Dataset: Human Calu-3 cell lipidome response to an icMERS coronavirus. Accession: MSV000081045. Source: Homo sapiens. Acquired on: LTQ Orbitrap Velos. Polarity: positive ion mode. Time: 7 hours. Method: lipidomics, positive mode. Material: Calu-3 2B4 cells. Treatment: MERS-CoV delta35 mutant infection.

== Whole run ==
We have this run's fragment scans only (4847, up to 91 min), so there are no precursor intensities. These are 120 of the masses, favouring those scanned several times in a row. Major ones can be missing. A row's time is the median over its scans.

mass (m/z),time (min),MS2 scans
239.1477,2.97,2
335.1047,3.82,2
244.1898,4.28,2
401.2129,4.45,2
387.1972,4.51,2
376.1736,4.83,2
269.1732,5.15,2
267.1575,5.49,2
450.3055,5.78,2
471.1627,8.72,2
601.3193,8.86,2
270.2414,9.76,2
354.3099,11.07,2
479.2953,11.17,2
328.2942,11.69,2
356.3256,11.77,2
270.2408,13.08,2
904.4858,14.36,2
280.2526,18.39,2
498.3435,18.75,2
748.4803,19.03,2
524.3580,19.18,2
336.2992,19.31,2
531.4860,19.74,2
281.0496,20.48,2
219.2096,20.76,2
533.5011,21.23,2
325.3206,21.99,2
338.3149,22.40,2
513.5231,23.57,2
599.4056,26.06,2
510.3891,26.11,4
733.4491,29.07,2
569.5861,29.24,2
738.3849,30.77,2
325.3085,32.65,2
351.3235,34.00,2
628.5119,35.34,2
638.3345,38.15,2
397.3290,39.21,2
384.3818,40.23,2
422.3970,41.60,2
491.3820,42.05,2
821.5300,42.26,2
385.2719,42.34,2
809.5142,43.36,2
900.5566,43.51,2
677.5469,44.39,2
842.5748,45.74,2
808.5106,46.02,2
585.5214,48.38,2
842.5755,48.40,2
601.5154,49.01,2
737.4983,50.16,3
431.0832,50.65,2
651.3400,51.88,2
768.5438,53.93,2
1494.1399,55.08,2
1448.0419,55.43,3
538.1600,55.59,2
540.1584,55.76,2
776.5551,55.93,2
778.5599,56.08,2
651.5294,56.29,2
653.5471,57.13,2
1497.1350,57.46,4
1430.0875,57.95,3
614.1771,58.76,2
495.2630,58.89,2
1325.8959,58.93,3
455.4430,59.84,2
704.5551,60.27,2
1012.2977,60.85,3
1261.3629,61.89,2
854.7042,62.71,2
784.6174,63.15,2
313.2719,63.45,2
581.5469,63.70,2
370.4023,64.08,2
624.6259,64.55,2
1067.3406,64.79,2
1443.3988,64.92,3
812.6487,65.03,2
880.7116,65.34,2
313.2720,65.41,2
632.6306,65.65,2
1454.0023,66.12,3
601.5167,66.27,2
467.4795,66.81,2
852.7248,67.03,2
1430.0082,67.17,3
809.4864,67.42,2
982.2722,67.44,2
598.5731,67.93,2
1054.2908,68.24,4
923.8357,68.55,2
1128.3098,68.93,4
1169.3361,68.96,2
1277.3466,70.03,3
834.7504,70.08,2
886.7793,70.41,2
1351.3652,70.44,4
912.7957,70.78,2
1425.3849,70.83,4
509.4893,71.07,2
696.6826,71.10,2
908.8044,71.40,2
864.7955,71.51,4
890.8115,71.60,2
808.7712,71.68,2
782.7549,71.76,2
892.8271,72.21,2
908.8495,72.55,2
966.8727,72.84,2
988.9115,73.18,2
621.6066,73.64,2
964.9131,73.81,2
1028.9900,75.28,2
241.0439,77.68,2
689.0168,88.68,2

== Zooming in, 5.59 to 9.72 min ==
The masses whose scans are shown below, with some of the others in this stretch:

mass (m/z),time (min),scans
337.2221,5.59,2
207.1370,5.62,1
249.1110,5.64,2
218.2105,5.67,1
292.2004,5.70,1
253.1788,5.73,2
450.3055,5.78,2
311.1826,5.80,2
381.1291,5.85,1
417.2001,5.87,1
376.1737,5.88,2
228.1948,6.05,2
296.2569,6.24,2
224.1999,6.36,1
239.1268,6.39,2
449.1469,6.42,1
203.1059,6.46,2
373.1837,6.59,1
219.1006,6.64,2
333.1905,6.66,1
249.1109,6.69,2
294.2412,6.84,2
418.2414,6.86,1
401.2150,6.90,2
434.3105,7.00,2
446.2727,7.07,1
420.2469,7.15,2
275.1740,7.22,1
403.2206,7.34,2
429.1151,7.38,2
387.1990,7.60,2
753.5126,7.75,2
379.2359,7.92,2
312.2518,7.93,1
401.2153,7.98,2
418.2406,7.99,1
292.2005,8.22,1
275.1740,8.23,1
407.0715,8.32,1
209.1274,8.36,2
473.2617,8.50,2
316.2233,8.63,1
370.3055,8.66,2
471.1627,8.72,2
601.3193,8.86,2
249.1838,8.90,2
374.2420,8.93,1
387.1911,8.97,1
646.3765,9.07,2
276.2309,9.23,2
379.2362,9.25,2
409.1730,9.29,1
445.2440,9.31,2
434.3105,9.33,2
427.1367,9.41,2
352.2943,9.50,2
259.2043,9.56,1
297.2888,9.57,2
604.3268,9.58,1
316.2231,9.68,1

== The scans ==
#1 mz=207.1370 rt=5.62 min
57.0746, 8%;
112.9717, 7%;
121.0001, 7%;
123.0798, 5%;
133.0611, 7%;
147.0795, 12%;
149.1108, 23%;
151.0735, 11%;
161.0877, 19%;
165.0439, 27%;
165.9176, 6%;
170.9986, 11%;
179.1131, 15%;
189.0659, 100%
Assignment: Ion formula C13H19O2+; adduct and structure open. This scan alone may not settle the call. Much of the strong signal is not assigned to this ion.

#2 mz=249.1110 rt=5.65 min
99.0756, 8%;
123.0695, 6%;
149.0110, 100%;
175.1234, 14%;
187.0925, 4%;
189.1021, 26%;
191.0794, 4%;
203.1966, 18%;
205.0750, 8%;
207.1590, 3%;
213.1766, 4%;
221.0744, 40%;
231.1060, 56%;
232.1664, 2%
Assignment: Ion formula C14H17O4+; adduct and structure open. This scan alone may not settle the call. Much of the strong signal is not assigned to this ion.

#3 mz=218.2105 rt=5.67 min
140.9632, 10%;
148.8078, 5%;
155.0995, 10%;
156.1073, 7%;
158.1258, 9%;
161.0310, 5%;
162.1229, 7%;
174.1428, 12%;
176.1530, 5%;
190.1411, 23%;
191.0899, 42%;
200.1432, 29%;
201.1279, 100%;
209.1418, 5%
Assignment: Best ion formula, uncertain: C12H28NO2+. Much of the strong signal is not assigned to this ion.

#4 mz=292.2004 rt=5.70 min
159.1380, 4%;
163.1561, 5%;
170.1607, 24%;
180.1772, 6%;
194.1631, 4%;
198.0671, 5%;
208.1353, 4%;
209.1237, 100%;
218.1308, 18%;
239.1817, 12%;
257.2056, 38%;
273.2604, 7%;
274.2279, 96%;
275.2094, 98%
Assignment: Best ion formula, uncertain: C16H26N3O2+. This scan alone may not settle the call. Much of the strong signal is not assigned to this ion.

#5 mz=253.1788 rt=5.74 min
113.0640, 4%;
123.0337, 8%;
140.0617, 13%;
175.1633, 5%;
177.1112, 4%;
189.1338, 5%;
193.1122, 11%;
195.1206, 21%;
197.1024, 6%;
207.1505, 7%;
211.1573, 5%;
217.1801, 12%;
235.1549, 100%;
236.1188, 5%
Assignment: Ion formula C15H25O3+; adduct and structure open. This scan alone may not settle the call. Much of the strong signal is not assigned to this ion.

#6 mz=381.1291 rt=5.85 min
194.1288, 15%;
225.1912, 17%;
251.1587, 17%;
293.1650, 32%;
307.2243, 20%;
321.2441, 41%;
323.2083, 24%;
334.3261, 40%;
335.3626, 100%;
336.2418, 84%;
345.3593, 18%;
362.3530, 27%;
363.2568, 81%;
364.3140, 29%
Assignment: Best ion formula, uncertain: C20H22NaO6+.

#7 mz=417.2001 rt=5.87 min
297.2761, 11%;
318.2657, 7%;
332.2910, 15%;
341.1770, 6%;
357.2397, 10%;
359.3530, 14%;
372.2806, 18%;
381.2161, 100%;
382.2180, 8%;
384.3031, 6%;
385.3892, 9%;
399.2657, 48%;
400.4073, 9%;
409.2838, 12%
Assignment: Best ion formula, uncertain: C22H29N2O6+. Another ion of the same compound would help confirm this. Much of the strong signal is not assigned to this ion.

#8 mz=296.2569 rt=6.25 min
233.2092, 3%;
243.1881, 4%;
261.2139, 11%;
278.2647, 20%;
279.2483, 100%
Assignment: Ion formula C18H34NO2+; adduct and structure open. This scan alone may not settle the call. Much of the strong signal is not assigned to this ion.

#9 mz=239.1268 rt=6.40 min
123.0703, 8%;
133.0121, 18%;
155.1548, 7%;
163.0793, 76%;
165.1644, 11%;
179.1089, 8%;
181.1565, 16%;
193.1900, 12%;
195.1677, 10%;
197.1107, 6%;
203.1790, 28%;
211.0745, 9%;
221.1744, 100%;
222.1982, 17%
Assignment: Best ion formula, uncertain: C13H19O4+. This scan alone may not settle the call. Much of the strong signal is not assigned to this ion.

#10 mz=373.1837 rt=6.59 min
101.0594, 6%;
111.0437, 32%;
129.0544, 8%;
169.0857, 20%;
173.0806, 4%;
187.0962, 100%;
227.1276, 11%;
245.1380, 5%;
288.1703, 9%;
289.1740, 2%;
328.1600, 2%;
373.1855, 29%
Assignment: Peaks explained: 187.0962 C9H15O4+, 111.0437 C6H7O2+. Ion formula C18H29O8+; adduct and structure open. Estimated probability 0.96.

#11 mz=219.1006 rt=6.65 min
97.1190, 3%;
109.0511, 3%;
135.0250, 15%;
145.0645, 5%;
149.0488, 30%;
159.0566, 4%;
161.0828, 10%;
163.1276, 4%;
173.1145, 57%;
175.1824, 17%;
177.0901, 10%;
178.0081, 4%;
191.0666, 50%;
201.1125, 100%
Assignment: Ion formula C13H15O3+; adduct and structure open. This scan alone may not settle the call. Much of the strong signal is not assigned to this ion.

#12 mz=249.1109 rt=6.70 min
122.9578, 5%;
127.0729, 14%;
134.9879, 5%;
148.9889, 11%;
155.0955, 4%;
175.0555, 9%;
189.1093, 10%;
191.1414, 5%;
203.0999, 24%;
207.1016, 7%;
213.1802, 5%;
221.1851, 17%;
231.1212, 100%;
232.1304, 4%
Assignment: Ion formula C14H17O4+; adduct and structure open. This scan alone may not settle the call. Much of the strong signal is not assigned to this ion.

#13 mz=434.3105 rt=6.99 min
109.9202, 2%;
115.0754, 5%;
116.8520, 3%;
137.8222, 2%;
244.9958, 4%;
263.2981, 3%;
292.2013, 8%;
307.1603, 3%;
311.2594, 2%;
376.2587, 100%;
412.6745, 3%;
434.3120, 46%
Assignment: Likely formula C23H39N5O3 ([M+H]+, ion C23H40N5O3+). This scan alone may not settle the call. Estimated probability 0.71.

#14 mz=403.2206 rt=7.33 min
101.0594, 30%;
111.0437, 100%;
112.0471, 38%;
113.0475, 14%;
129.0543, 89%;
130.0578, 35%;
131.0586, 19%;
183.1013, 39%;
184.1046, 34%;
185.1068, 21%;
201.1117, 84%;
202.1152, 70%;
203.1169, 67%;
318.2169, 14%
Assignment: Reads as magnesium adduct ion (MgC16H35N4O4S+). Estimated probability 0.52.

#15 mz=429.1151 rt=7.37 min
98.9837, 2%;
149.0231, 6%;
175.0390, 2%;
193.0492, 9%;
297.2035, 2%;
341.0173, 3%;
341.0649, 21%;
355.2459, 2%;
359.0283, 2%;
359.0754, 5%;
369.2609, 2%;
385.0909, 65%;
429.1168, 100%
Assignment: Assigned ions: 385.0909 C20H17O8+, 341.0649 C18H13O7+, 193.0492 C10H9O4+, 149.0231 C8H5O3+. Likely formula C22H20O9 ([M+H]+, ion C22H21O9+). Estimated probability 0.82.
Structure candidates for C22H20O9 [M+H]+, most likely first: O=C1OCCOCCOC(=O)c2cccc(c2)C(=O)OCCOC(=O)c2cccc1c2: 27%; O=C1OCCOCCOC(=O)c2ccc(cc2)C(=O)OCCOC(=O)c2ccc1cc2: 27%; none of these: 46%

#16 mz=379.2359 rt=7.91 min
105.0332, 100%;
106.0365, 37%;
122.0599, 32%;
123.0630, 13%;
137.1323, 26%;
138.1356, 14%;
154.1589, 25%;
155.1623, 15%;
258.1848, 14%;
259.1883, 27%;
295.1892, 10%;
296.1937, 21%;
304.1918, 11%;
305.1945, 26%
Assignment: Low-mass fragments fit 154.1589 C10H20N+, 137.1323 C10H17+, 122.0599 C7H8NO+.

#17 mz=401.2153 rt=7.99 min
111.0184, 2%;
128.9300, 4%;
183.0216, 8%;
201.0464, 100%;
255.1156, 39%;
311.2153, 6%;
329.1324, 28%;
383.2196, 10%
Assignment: Ion formula C20H33O8+; adduct and structure open. This scan alone may not settle the call. Much of the strong signal is not assigned to this ion.

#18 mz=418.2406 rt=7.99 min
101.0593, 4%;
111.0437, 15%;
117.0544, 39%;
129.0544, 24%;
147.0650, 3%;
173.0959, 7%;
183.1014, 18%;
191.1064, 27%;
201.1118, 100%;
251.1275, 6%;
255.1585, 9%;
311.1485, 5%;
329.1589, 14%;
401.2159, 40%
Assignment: Assigned ions: 401.2159 C20H33O8+, 201.1118 C10H17O4+, 191.1064 C12H15O2+, 117.0544 C5H9O3+. Ion formula C20H36NO8+; adduct and structure open. Estimated probability 1.00.

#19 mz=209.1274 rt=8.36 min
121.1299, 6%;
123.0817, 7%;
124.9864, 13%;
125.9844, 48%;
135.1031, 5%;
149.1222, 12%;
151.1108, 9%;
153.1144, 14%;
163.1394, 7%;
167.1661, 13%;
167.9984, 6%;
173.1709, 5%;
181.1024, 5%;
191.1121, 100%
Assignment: Best ion formula, uncertain: C11H17N2O2+. Much of the strong signal is not assigned to this ion.

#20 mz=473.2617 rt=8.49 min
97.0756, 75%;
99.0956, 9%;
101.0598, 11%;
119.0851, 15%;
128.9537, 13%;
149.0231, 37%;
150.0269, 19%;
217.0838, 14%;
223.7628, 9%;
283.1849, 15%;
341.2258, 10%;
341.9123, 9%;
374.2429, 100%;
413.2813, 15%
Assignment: Low-mass fragments fit 119.0851 C9H11+, 101.0598 C5H9O2+, 97.0756 C5H9N2+.

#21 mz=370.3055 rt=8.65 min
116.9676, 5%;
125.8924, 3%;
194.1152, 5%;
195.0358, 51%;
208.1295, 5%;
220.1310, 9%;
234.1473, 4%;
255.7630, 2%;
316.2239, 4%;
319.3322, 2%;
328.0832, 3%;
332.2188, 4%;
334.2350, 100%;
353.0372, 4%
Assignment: Best ion formula, uncertain: C20H40N3O3+. This scan alone may not settle the call. Much of the strong signal is not assigned to this ion.

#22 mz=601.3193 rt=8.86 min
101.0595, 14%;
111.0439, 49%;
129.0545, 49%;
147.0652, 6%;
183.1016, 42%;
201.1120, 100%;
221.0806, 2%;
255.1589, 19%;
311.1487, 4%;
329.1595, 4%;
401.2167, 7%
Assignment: Peaks explained: 201.1120 C10H17O4+, 129.0545 C6H9O3+. [M+H]+ of C30H48O12, probably (AA-BD)3 cyclic, O=C1CCCCC(=O)OCCCCOC(=O)CCCCC(=O)OCCCCOC(=O)CCCCC(=O)OCCCCO1. Estimated probability 0.81.
Structure candidates for C30H48O12 [M+H]+, most likely first: (AA-BD)3 cyclic, O=C1CCCCC(=O)OCCCCOC(=O)CCCCC(=O)OCCCCOC(=O)CCCCC(=O)OCCCCO1: 81%; none of these: 19%

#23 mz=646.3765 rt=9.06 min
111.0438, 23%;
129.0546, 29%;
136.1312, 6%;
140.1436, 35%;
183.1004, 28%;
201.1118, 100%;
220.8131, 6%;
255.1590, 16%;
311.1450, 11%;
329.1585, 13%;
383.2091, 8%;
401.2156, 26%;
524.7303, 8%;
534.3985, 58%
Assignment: Fragments: 201.1118 C10H17O4+, 183.1004 C10H15O3+, 129.0546 C6H9O3+. Best ion formula, uncertain: C32H56NO12+. Estimated probability 0.65.

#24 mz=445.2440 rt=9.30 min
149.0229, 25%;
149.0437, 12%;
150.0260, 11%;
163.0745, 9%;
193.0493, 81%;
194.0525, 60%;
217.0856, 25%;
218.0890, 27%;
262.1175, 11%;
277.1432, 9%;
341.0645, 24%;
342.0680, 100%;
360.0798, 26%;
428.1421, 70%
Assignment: Likely siloxane background ion. This scan alone may not settle the call. Estimated probability 0.93.

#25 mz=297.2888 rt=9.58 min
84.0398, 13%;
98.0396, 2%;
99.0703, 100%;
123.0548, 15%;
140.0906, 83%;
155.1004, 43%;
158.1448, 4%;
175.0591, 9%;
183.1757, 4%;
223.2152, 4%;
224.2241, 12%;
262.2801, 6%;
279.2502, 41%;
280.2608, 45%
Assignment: Best ion formula, uncertain: C18H37N2O+. This scan alone may not settle the call. Much of the strong signal is not assigned to this ion.

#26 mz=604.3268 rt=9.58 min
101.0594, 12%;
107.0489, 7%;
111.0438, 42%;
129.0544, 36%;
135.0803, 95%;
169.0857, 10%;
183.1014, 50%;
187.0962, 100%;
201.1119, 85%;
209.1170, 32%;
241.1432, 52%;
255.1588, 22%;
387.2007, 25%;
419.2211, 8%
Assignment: Assigned product ions: 241.1432 C13H21O4+, 201.1119 C10H17O4+, 187.0962 C9H15O4+, 135.0803 C9H11O+. Best ion formula, uncertain: C29H50NO12+. Estimated probability 0.60.

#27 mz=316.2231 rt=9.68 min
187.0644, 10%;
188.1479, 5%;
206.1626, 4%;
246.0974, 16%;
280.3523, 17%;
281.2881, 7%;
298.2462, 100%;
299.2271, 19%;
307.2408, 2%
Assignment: Best ion formula, uncertain: C18H31NNaO2+. Another ion of the same compound would help confirm this. Much of the strong signal is not assigned to this ion.

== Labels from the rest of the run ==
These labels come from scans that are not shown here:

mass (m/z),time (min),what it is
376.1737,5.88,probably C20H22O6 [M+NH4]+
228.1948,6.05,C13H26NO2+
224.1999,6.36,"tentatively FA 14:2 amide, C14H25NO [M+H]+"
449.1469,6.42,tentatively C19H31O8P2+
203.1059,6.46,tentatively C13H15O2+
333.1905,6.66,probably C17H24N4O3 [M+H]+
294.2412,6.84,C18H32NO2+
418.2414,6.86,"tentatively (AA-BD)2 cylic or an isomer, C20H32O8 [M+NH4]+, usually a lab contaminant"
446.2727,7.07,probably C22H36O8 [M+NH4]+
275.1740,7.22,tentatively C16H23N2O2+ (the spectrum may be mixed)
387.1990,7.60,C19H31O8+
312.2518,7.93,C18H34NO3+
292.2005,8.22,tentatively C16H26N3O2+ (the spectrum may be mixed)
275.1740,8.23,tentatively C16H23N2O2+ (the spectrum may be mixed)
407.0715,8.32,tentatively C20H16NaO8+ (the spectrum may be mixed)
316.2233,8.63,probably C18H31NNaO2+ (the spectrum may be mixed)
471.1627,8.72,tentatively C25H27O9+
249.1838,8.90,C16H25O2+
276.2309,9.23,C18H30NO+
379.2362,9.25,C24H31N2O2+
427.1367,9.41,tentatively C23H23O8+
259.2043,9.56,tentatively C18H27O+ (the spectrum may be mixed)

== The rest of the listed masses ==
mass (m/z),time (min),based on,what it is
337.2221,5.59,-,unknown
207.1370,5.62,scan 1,probably C13H19O2+ (the spectrum may be mixed)
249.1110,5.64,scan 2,probably C14H17O4+ (the spectrum may be mixed)
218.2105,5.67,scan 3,tentatively C12H28NO2+ (the spectrum may be mixed)
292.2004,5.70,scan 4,tentatively C16H26N3O2+ (the spectrum may be mixed)
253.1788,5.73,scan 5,probably C15H25O3+ (the spectrum may be mixed)
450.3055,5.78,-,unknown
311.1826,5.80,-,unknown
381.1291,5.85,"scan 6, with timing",probably [M+Na]+ of the molecule that gives 376.1737 (C20H22O6)
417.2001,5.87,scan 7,tentatively C22H29N2O6+ (the spectrum may be mixed)
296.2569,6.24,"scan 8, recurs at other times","probably C18H34NO2+ (the spectrum may be mixed) (perhaps background, or a peak's tail)"
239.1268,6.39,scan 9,tentatively C13H19O4+ (the spectrum may be mixed)
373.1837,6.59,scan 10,C18H29O8+
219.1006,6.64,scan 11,probably C13H15O3+ (the spectrum may be mixed)
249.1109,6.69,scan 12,probably C14H17O4+ (the spectrum may be mixed)
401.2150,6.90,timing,"probably [M+H]+ of the molecule that gives 418.2414 (tentatively (AA-BD)2 cylic or an isomer), usually a lab contaminant"
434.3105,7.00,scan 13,probably C23H39N5O3 [M+H]+
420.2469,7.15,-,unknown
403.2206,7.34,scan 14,probably a magnesium adduct ion
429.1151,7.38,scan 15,probably C22H20O9 [M+H]+
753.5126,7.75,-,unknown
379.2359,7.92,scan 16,unknown
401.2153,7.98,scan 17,probably C20H33O8+ (the spectrum may be mixed)
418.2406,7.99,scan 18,C20H36NO8+
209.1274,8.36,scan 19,tentatively C11H17N2O2+ (the spectrum may be mixed)
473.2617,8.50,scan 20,unknown
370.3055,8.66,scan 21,tentatively C20H40N3O3+ (the spectrum may be mixed)
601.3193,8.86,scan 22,"likely (AA-BD)3 cyclic, C30H48O12 [M+H]+, usually a lab contaminant"
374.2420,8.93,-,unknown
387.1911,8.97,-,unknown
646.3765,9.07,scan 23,tentatively C32H56NO12+
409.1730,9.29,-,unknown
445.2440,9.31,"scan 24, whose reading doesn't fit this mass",unknown
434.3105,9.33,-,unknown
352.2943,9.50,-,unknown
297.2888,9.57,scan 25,tentatively C18H37N2O+ (the spectrum may be mixed)
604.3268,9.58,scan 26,tentatively C29H50NO12+
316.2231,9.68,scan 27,tentatively C18H31NNaO2+ (the spectrum may be mixed)

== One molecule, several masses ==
- At 5.88 min, 2 masses probably come from one molecule, C20H22O6: 376.1737 [M+NH4]+ and 381.1291 [M+Na]+.
- At 6.86 min, 2 masses probably come from one molecule, tentatively (AA-BD)2 cylic or an isomer (C20H32O8), usually a lab contaminant: 418.2414 [M+NH4]+ and 401.2150 [M+H]+.